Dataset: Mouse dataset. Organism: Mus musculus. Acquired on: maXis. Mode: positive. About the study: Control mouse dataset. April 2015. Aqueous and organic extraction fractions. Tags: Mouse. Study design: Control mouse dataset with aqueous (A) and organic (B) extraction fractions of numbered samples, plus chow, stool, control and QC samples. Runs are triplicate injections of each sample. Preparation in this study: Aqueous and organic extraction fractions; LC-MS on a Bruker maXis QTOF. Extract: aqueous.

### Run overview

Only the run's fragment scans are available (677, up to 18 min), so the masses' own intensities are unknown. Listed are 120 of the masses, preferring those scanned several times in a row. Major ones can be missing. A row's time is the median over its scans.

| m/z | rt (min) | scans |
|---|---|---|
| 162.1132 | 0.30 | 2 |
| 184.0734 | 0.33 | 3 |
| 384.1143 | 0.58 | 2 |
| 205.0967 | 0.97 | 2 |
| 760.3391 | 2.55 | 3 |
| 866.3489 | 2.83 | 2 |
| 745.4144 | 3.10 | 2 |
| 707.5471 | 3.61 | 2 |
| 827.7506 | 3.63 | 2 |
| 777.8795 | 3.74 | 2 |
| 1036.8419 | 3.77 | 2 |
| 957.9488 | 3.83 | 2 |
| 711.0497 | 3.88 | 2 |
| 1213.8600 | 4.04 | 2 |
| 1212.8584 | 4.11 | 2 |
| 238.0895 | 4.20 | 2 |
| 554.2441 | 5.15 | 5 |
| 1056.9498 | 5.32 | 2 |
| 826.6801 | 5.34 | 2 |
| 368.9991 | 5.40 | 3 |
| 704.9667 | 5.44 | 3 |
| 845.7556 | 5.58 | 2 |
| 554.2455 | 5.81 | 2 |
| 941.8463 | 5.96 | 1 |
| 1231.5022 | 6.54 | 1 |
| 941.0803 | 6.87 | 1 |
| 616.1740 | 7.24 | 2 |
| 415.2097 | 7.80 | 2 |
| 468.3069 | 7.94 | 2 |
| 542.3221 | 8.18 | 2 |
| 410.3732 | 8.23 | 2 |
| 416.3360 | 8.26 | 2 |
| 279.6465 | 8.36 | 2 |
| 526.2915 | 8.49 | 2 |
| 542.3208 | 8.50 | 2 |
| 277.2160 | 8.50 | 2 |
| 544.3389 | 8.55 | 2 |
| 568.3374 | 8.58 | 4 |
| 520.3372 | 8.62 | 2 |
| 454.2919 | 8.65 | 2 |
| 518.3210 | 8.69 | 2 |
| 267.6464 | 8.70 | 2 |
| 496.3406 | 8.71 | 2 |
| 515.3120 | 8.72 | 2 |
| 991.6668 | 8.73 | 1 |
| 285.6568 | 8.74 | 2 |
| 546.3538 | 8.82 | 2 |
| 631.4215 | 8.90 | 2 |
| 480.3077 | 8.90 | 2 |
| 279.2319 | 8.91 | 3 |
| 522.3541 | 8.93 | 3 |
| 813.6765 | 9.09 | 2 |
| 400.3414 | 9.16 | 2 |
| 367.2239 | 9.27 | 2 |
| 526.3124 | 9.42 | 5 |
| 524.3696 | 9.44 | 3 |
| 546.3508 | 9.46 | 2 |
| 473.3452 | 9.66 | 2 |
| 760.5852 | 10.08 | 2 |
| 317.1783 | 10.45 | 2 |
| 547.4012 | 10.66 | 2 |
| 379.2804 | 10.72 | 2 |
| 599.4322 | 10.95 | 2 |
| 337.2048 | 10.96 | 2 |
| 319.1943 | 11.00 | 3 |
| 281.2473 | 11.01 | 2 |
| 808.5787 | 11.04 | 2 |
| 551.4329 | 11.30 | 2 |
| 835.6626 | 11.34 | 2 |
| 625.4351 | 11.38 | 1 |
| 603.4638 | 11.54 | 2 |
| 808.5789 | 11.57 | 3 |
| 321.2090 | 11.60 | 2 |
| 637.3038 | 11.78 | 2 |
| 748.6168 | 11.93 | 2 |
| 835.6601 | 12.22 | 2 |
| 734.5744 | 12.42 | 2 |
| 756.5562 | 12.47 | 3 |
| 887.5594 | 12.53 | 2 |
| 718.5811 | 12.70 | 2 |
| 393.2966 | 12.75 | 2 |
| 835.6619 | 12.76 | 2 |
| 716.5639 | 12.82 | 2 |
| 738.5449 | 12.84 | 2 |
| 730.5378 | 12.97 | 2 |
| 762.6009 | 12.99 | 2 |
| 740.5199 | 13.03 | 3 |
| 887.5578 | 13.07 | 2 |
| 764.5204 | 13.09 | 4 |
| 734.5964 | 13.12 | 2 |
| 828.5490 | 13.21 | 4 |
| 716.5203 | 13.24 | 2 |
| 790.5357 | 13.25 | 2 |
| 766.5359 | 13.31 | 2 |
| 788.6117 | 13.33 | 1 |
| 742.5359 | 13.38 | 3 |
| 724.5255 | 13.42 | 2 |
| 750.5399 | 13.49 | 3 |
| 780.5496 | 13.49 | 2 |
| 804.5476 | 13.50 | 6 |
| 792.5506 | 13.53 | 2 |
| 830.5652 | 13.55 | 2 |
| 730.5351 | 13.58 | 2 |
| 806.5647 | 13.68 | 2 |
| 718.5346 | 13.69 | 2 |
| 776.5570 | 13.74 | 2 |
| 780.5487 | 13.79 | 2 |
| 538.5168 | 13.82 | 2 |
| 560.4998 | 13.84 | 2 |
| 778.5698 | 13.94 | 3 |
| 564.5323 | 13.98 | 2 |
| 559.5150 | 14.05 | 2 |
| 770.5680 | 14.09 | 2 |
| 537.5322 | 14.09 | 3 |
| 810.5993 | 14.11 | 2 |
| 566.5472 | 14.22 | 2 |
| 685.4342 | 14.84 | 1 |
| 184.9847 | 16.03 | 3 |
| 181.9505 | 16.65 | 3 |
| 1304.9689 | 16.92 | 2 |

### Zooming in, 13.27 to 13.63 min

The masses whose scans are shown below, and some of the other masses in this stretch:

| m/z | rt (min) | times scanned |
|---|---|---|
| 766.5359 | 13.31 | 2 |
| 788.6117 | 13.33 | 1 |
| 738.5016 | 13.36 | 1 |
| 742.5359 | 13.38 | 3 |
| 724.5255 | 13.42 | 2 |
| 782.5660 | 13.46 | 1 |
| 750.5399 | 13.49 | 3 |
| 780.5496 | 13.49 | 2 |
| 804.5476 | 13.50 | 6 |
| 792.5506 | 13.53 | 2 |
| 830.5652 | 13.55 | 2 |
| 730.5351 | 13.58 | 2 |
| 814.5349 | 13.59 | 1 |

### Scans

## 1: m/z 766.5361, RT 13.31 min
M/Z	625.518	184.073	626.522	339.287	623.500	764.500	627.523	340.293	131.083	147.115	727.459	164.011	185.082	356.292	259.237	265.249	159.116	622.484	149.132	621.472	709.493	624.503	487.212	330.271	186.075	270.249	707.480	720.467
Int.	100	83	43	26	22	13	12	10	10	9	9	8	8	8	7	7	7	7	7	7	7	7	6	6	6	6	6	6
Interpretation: Composition C43H77NO8P+; not identified further. Estimated probability 0.98. Class: Glycerophospholipids.
Assigned peaks: 625.518 C41H69O4+ | 356.292 C24H38NO+ | 339.287 C21H39O3+ | 185.082 C9H13O4+ | 184.073 C5H15NO4P+ | 164.011 C4H7NO4P+ | 159.116 C12H15+ | 149.132 C11H17+

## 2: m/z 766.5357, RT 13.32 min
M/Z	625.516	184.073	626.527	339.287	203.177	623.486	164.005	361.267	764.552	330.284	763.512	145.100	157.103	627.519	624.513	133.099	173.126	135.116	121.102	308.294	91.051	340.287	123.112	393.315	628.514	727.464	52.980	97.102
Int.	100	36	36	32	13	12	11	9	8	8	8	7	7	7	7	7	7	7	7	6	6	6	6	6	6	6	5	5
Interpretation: Composition C43H77NO8P+; not identified further. Estimated probability 0.98.
Assigned peaks: 626.527 C37H73NO4P+ | 625.516 C41H69O4+ | 393.315 C28H41O+ | 339.287 C21H39O3+ | 308.294 C20H38NO+ | 184.073 C5H15NO4P+ | 145.100 C11H13+ | 135.116 C10H15+ | 121.102 C9H13+

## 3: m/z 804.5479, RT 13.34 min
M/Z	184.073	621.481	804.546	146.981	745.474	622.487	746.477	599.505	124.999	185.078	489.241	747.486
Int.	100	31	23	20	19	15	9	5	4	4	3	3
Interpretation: Composition C44H80NNaO8P+; not identified further. Estimated probability 0.98. Class: Glycerophospholipids.
Assigned peaks: 804.546 C44H80NNaO8P+ (precursor) | 745.474 C41H71NaO8P+ | 146.981 C2H5NaO4P+

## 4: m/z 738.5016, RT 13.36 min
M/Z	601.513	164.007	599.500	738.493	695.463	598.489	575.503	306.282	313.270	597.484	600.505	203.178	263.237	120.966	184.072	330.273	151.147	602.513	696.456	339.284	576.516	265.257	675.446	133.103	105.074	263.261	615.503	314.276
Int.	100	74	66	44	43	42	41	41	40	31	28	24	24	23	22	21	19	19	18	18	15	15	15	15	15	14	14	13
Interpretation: Composition C39H74NNaO8P+; not identified further. Estimated probability 0.96.
Assigned peaks: 696.456 C36H68NNaO8P+ | 695.463 C37H69NaO8P+ | 601.513 C37H70NaO4+ | 599.500 C37H68NaO4+ | 598.489 C33H70NNaO4P+ | 339.284 C19H40NaO3+ | 263.237 C18H31O+ | 164.007 C2H8NNaO4P+ | 151.147 C11H19+

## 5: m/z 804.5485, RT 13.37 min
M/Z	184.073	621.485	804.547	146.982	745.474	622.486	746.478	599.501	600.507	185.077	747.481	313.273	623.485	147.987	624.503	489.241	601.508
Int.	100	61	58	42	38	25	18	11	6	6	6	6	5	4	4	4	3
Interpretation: Composition C44H80NNaO8P+; not identified further. Estimated probability 0.98.
Assigned peaks: 804.547 C44H80NNaO8P+ (precursor) | 745.474 C41H71NaO8P+ | 313.273 C19H37O3+ | 146.982 C2H5NaO4P+

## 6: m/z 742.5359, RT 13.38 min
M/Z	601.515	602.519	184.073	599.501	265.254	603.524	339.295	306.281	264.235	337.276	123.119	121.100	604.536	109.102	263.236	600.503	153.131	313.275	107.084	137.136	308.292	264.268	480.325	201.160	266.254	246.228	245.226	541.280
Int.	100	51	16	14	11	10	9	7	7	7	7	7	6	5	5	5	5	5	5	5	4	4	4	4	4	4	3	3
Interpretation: Composition C41H77NO8P+; not identified further. Estimated probability 0.99.
Assigned peaks: 601.515 C39H69O4+ | 599.501 C39H67O4+ | 480.325 C27H47NO4P+ | 308.292 C20H38NO+ | 264.268 C18H34N+ | 263.236 C18H31O+ | 184.073 C5H15NO4P+ | 121.100 C9H13+ | 109.102 C8H13+ | 107.084 C8H11+

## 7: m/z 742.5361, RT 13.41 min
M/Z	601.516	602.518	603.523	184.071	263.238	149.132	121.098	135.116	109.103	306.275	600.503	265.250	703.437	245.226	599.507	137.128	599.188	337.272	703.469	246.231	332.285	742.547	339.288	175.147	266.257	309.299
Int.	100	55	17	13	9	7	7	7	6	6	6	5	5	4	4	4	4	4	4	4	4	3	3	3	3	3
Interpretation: Composition C41H77NO8P+; not identified further. Estimated probability 0.99.
Assigned peaks: 601.516 C39H69O4+ | 265.250 C18H33O+ | 245.226 C18H29+ | 184.071 C5H15NO4P+ | 149.132 C11H17+ | 135.116 C10H15+

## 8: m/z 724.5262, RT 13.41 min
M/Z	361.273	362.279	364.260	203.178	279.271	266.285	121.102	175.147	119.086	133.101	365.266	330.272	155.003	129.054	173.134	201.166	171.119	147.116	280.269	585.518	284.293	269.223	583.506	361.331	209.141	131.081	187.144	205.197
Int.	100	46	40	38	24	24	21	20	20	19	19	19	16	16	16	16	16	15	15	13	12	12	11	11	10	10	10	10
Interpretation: Tentatively the lipid PE O-36:5 (C41H74NO7P, [M+H]+). Estimated probability 0.51.
Assigned peaks: 583.506 C39H67O3+ | 365.266 C22H37O4+ | 361.331 C21H45O4+ | 361.273 C23H37O3+ | 284.293 C18H38NO+ | 266.285 C18H36N+ | 209.141 C12H19NO2+• | 203.178 C15H23+ | 175.147 C13H19+ | 147.116 C11H15+ | 133.101 C10H13+ | 129.054 C6H9O3+ | 121.102 C9H13+ | 119.086 C9H11+

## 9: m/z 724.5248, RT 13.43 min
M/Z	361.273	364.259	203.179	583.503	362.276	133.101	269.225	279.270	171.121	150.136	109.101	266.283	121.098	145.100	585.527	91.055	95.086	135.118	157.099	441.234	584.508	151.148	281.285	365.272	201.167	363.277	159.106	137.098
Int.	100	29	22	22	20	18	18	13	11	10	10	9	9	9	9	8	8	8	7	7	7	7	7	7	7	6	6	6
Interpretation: Probably PE O-36:5, C41H74NO7P, as [M+H]+. Estimated probability 0.84.
Assigned peaks: 583.503 C39H67O3+ | 364.259 C18H39NO4P+ | 361.273 C23H37O3+ | 281.285 C19H37O+ | 269.225 C20H29+ | 266.283 C18H36N+ | 203.179 C15H23+ | 157.099 C12H13+ | 151.148 C11H19+ | 145.100 C11H13+ | 133.101 C10H13+ | 109.101 C8H13+ | 95.086 C7H11+ | 91.055 C7H7+

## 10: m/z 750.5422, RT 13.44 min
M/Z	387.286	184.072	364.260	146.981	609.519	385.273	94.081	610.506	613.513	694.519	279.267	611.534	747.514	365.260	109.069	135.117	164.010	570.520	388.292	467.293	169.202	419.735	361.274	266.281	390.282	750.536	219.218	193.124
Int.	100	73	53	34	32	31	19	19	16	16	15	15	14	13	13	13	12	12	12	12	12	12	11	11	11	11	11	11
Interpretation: Composition C43H77NO7P+; not identified further. Estimated probability 0.96.
Assigned peaks: 750.536 C43H77NO7P+ (precursor) | 694.519 C40H73NO6P+ | 467.293 C26H44O5P+ | 387.286 C25H39O3+ | 361.274 C23H37O3+ | 279.267 C19H35O+ | 184.072 C5H15NO4P+ | 164.010 C4H7NO4P+ | 135.117 C10H15+

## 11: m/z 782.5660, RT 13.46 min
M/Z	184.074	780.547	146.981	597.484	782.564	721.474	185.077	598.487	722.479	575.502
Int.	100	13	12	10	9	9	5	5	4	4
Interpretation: Tentative composition C44H81NO8P+. Estimated probability 0.70.
Assigned peaks: 782.564 C44H81NO8P+ (precursor) | 575.502 C37H67O4+

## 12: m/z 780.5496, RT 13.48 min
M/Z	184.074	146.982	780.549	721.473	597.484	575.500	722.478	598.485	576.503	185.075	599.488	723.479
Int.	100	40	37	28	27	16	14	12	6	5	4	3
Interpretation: Tentative composition C42H80NNaO8P+. Estimated probability 0.62. Class: Glycerophospholipids.
Assigned peaks: 780.549 C42H80NNaO8P+ (precursor) | 721.473 C39H71NaO8P+ | 146.982 C2H5NaO4P+

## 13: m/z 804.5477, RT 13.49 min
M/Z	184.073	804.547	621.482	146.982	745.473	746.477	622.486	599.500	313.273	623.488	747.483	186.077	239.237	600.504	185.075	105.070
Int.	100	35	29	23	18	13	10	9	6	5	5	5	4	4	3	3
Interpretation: Composition C44H80NNaO8P+; not identified further. Estimated probability 0.98.
Assigned peaks: 804.547 C44H80NNaO8P+ (precursor) | 746.477 C41H72NaO8P+• | 745.473 C41H71NaO8P+ | 313.273 C19H37O3+ | 239.237 C16H31O+ | 146.982 C2H5NaO4P+

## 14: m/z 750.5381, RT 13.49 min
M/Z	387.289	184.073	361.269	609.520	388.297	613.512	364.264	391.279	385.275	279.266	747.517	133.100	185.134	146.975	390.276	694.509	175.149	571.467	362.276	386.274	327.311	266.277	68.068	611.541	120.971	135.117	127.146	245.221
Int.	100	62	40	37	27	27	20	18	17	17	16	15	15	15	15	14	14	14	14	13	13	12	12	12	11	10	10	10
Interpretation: Tentative composition C43H77NO7P+. Estimated probability 0.78.
Assigned peaks: 611.541 C41H71O3+ | 571.467 C37H63O4+ | 387.289 C25H39O3+ | 364.264 C25H34NO+ | 279.266 C19H35O+ | 184.073 C5H15NO4P+ | 175.149 C13H19+ | 135.117 C10H15+ | 133.100 C10H13+

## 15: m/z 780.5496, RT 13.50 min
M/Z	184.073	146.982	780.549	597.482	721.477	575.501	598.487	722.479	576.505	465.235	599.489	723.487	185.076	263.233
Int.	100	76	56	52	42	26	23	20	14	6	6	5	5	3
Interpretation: Tentative composition C42H80NNaO8P+. Estimated probability 0.62. Class: Glycerophospholipids.
Assigned peaks: 780.549 C42H80NNaO8P+ (precursor) | 723.487 C39H73NaO8P+ | 721.477 C39H71NaO8P+ | 465.235 C23H39NaO6P+ | 146.982 C2H5NaO4P+

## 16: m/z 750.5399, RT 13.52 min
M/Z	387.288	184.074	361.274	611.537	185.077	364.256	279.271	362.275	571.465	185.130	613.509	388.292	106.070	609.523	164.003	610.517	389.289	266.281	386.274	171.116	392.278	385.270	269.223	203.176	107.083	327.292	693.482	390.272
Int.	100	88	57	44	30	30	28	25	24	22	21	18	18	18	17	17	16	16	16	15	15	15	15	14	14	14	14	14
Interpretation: Tentative composition C43H77NO7P+. Estimated probability 0.86. Class: Glycerophospholipids.
Assigned peaks: 693.482 C40H70O7P+ | 611.537 C41H71O3+ | 609.523 C41H69O3+ | 392.278 C23H38NO4+ | 387.288 C25H39O3+ | 361.274 C23H37O3+ | 327.292 C23H37N+• | 266.281 C18H36N+ | 171.116 C13H15+

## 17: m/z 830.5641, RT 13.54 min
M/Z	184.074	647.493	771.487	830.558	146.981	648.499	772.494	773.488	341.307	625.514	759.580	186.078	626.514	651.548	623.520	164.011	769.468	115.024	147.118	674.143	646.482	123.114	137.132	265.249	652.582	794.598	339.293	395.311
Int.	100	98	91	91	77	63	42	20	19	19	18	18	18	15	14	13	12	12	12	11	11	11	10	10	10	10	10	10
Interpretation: Tentative composition C46H82NNaO8P+. Estimated probability 0.76.
Assigned peaks: 830.558 C46H82NNaO8P+ (precursor) | 772.494 C43H74NaO8P+• | 771.487 C43H73NaO8P+ | 395.311 C22H44NaO4+ | 341.307 C24H39N+• | 265.249 C16H34NaO+ | 146.981 C2H5NaO4P+ | 137.132 C10H17+

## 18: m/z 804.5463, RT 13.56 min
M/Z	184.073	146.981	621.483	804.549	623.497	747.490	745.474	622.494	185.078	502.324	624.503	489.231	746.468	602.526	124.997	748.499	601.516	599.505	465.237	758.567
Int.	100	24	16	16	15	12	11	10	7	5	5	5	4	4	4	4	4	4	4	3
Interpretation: Probably PC 38:7, C46H78NO8P, as [M+H]+. Estimated probability 0.89.
Assigned peaks: 804.549 C46H79NO8P+ (precursor) | 747.490 C43H72O8P+ | 746.468 C42H69NO8P+ | 745.474 C43H70O8P+ | 502.324 C26H49NO6P+ | 184.073 C5H15NO4P+

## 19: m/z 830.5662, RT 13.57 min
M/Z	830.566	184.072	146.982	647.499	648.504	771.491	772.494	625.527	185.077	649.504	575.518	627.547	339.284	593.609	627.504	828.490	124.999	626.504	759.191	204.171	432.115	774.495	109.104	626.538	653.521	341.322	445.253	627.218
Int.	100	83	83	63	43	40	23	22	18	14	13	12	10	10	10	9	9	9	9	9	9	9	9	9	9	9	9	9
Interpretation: Tentative composition C46H82NNaO8P+. Estimated probability 0.76. Class: Glycerophospholipids.
Assigned peaks: 830.566 C46H82NNaO8P+ (precursor) | 772.494 C43H74NaO8P+• | 771.491 C43H73NaO8P+ | 341.322 C25H41+ | 339.284 C19H40NaO3+ | 204.171 C12H23NNa+ | 146.982 C2H5NaO4P+

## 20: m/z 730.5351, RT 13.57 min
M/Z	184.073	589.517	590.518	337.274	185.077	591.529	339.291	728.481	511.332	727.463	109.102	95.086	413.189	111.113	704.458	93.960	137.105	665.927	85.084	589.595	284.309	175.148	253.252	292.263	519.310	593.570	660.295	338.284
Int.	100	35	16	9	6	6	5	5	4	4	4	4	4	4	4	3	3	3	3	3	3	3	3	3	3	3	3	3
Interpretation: Composition C40H77NO8P+; not identified further. Estimated probability 0.99.
Assigned peaks: 589.517 C38H69O4+ | 337.274 C21H37O3+ | 184.073 C5H15NO4P+

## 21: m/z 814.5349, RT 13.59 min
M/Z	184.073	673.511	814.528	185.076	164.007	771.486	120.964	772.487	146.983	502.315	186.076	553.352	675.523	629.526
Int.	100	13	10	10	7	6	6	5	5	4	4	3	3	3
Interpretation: Tentative composition C45H78NNaO8P+. Estimated probability 0.78.
Assigned peaks: 814.528 C45H78NNaO8P+ (precursor) | 772.487 C42H72NNaO8P+ | 771.486 C43H73NaO8P+ | 164.007 C2H8NNaO4P+ | 146.983 C4H4O4P+

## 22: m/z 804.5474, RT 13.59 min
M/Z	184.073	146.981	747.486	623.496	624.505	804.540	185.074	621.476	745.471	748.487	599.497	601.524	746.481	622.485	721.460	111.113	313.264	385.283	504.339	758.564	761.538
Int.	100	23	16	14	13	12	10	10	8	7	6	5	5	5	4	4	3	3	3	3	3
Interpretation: Likely formula C46H78NO8P ([M+H]+, ion C46H79NO8P+). This scan alone may not settle the call. Estimated probability 0.76.
Assigned peaks: 747.486 C42H70NO8P+• | 184.073 C5H15NO4P+

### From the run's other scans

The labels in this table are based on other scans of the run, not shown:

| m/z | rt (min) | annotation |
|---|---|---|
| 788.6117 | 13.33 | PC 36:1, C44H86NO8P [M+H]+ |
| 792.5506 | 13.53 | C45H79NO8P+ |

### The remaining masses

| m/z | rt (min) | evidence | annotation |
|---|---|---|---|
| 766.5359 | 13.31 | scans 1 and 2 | C43H77NO8P+ |
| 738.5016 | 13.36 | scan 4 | C39H74NNaO8P+ |
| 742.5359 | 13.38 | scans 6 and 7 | C41H77NO8P+ |
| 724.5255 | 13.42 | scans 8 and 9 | likely PE O-36:5, C41H74NO7P [M+H]+ |
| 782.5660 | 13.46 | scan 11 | tentatively C44H81NO8P+ |
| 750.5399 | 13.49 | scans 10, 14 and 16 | C43H77NO7P+ |
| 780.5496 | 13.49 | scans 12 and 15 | tentatively C42H80NNaO8P+ |
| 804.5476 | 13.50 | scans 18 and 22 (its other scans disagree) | likely PC 38:7, C46H78NO8P [M+H]+ |
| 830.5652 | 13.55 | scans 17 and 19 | tentatively C46H82NNaO8P+ |
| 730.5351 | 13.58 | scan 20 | C40H77NO8P+ |
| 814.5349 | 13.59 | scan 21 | tentatively C45H78NNaO8P+ |